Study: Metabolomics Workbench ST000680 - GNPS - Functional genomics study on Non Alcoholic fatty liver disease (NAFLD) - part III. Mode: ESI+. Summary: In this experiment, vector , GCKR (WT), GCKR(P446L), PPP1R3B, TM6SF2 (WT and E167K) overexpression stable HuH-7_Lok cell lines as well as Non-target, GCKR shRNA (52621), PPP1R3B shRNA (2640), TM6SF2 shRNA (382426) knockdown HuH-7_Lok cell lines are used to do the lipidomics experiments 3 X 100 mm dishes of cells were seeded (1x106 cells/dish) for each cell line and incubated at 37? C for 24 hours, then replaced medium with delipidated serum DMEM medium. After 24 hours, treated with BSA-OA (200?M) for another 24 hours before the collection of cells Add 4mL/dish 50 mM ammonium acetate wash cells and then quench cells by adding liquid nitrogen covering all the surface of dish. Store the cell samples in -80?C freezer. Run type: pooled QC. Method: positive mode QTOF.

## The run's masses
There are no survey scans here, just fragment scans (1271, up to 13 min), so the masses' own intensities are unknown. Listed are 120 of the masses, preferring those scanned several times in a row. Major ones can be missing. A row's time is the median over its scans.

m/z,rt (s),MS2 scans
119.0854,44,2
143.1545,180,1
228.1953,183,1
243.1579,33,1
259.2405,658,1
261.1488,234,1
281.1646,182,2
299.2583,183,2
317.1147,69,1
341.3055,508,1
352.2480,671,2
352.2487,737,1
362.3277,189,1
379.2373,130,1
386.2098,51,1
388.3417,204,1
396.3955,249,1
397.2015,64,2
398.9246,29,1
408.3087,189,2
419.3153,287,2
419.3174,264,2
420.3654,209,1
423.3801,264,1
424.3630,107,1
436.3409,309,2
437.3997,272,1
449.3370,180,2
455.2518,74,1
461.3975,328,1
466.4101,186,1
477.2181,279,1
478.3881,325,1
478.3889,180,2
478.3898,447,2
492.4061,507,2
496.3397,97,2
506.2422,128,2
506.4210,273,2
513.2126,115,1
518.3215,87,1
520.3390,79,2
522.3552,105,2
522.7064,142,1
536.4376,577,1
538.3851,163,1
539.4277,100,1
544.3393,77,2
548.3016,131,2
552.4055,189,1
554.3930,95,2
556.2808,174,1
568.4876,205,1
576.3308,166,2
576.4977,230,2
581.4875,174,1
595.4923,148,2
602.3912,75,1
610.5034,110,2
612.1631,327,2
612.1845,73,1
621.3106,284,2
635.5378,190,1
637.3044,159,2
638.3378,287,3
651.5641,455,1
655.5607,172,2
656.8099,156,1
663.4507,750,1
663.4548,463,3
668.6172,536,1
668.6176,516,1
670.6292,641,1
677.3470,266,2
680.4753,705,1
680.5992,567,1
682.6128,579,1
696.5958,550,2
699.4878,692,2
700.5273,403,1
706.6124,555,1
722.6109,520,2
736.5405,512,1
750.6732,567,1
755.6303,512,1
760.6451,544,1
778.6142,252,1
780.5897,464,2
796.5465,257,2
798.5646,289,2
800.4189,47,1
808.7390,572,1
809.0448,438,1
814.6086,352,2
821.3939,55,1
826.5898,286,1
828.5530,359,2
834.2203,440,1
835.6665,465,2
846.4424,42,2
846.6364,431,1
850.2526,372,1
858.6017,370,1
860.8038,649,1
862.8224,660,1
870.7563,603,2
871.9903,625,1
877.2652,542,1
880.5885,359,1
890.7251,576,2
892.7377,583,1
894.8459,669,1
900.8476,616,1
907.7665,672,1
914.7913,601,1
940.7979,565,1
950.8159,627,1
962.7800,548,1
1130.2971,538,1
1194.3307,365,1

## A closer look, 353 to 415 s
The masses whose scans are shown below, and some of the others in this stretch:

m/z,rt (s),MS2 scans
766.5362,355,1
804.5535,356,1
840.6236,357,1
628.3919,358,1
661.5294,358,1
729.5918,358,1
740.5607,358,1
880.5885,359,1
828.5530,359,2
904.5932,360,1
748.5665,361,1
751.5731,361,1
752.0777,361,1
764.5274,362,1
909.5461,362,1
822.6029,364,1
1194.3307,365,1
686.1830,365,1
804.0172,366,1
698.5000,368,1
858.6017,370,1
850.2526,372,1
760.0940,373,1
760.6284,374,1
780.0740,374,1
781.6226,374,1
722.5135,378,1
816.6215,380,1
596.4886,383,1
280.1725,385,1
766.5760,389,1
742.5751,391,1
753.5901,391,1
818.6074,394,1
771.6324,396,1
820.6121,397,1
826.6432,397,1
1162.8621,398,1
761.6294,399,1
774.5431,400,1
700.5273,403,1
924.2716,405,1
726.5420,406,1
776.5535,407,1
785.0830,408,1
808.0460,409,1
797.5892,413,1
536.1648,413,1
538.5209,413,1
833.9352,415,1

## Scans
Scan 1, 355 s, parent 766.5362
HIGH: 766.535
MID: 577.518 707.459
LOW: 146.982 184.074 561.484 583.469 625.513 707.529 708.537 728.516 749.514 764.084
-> The ion is C41H78NNaO8P+. Likely class: Glycerophospholipids.
Peaks: 146.982 C2H5NaO4P+; 625.513 C39H70NaO4+; 707.459 C38H69NaO8P+; 728.516 C38H76NNaO8P+; 766.535 precursor

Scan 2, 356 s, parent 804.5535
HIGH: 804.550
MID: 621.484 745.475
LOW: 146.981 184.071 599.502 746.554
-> C44H80NNaO8P+; most likely C44H80NO8P as [M+Na]+. No structure assigned. Likely class: Glycerophospholipids.
Peaks: 146.981 C2H5NaO4P+; 745.475 C41H71NaO8P+; 804.550 precursor

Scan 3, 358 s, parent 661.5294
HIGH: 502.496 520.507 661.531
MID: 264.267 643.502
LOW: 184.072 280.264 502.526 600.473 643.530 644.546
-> Probably PE-Cer 34:1;O2, C36H73N2O6P, as [M+H]+.
Peaks: 184.072 C5H15NO4P+; 264.267 C18H34N+; 502.496 C34H64NO+; 520.507 C34H66NO2+; 600.473 C34H67NO5P+; 661.531 precursor

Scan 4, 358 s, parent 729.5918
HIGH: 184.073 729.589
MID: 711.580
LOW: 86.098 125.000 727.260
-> Lipid: SM 36:2;O2 (C41H81N2O6P, [M+H]+). Only the total of carbons and double bonds is known.
Peaks: 125.000 C2H6O4P+; 184.073 C5H15NO4P+; 711.580 C41H80N2O5P+; 729.589 precursor

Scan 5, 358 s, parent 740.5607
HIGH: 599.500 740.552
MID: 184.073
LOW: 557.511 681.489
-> The ion is C42H79NO7P+.
Peaks: 184.073 C5H15NO4P+; 599.500 C39H67O4+; 740.552 precursor

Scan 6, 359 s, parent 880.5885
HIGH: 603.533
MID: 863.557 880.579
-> C45H87NO13P+; most likely C45H83O13P as [M+NH4]+. No structure assigned. Likely class: Glycerophospholipids.
Peaks: 603.533 C39H71O4+; 880.579 precursor

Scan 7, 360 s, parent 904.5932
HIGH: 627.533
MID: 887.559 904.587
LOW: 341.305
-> C47H87NO13P+; most likely C47H83O13P as [M+NH4]+. No structure assigned. Likely class: Glycerophospholipids.
Peaks: 341.305 C21H41O3+; 627.533 C41H71O4+; 887.559 C47H84O13P+; 904.587 precursor

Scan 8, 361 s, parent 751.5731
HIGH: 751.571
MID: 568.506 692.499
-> Appears at about the same time as scan 4, and together they fit one molecule, C41H81N2O6P, as [M+H]+ there and [M+Na]+ here. Lipid SM 36:2;O2 (C41H81N2O6P, [M+Na]+); chains and positions are not fixed.
Peaks: 692.499 C38H72NNaO6P+; 751.571 precursor

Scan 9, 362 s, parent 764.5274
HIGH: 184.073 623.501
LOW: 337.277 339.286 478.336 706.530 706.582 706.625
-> The ion is C43H75NO8P+.

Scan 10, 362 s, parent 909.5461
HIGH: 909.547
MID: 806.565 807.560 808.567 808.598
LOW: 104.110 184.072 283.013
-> Appears at about the same time as scan 7, and together they fit one molecule, C47H83O13P, as [M+NH4]+ there and [M+Na]+ here. So this ion is probably C47H83NaO13P+.

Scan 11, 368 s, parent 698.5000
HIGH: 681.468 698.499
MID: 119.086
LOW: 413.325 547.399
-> Ion formula probably C42H68NO7+.
Peaks: 119.086 C9H11+; 681.468 C42H65O7+; 698.499 precursor
Chance of each structure for C42H64O7 [M+NH4]+: CCCCCCCCCCCCCCCCCC(=O)OCC(O)C1OC(c2ccc(C)c(C)c2)OC2COC(c3ccc(C)c(C)c3)OC21, p=0.14; none of these, p=0.86

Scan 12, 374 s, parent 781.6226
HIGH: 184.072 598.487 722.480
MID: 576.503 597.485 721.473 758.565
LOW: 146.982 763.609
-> The ion is C45H86N2O6P+.

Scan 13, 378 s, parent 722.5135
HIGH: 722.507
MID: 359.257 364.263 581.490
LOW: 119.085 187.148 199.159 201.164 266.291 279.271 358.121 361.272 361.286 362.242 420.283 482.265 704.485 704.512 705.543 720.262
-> C41H73NO7P+; most likely C41H72NO7P as [M+H]+. No structure assigned. Likely class: Glycerophospholipids.
Peaks: 187.148 C14H19+; 359.257 C23H35O3+; 361.272 C23H37O3+; 361.286 C20H42O3P+; 482.265 C25H41NO6P+; 722.507 precursor

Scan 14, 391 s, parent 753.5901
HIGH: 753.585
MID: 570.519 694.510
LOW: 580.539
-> Probably SM 36:1;O2, C41H83N2O6P, as [M+Na]+.
Peaks: 570.519 C36H69NNaO2+; 694.510 C38H74NNaO6P+; 753.585 precursor

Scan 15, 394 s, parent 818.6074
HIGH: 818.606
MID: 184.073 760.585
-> Ion formula probably C48H85NO7P+. This scan alone may not settle the call.

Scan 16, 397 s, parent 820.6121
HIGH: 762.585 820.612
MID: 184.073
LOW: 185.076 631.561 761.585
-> Ion formula probably C48H85NO7P+. The selected precursor is its M+2 isotope peak.

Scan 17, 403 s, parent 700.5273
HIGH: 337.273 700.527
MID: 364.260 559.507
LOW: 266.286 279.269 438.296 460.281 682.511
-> Tentatively the lipid PE O-34:3 (C39H74NO7P, [M+H]+).
Peaks: 337.273 C21H37O3+; 364.260 C18H39NO4P+; 460.281 C23H43NO6P+; 559.507 C37H67O3+; 700.527 precursor

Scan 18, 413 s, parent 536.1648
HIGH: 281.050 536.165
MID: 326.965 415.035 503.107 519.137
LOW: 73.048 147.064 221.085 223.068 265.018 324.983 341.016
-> Likely siloxane background ion.

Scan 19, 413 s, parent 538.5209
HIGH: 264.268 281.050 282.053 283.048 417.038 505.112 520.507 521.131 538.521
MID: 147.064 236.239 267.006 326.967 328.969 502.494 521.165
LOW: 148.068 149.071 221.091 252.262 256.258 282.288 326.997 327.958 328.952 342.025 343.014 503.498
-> The ion is C34H68NO3+. This scan alone may not settle the call.

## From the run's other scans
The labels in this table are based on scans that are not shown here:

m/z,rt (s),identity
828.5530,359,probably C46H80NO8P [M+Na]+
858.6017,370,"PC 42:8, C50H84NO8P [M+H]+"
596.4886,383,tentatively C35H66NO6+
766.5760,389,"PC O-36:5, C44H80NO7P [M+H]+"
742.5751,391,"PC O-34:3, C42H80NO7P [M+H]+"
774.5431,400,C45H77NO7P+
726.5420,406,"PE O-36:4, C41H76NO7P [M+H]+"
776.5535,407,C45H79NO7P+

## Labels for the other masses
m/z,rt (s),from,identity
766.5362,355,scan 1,C41H78NNaO8P+
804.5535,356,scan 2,probably C44H80NO8P [M+Na]+
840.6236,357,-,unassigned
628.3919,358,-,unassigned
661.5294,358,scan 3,"likely PE-Cer 34:1;O2, C36H73N2O6P [M+H]+"
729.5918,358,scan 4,"SM 36:2;O2, C41H81N2O6P [M+H]+"
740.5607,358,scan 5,C42H79NO7P+
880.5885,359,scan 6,probably C45H83O13P [M+NH4]+
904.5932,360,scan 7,probably C47H83O13P [M+NH4]+
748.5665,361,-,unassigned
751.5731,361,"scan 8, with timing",probably [M+Na]+ of the molecule that gives 729.5918 (SM 36:2;O2)
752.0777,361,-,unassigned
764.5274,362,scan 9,probably C43H75NO8P+
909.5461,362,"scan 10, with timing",probably [M+Na]+ of the molecule that gives 904.5932 (C47H83O13P)
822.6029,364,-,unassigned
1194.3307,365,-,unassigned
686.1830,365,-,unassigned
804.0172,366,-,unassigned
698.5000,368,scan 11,tentatively C42H68NO7+
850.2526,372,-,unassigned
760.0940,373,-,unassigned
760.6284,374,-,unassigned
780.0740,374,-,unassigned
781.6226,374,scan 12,probably C45H86N2O6P+
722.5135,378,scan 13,probably C41H72NO7P [M+H]+
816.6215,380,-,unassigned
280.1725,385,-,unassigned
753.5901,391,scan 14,"likely SM 36:1;O2, C41H83N2O6P [M+Na]+"
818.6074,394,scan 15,tentatively C48H85NO7P+
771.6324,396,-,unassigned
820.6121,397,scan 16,perhaps an isotope peak of C48H85NO7P+
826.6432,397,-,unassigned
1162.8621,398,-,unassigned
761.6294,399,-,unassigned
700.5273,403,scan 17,"tentatively PE O-34:3, C39H74NO7P [M+H]+"
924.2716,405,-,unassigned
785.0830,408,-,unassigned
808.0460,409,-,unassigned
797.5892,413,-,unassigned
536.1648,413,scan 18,probably a siloxane background ion
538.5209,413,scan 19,probably C34H68NO3+
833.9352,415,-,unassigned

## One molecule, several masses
- At 358 s, 2 masses probably come from one molecule, SM 36:2;O2 (C41H81N2O6P): 729.5918 [M+H]+ and 751.5731 [M+Na]+.
- At 360 s, 2 masses probably come from one molecule, C47H83O13P: 904.5932 [M+NH4]+ and 909.5461 [M+Na]+.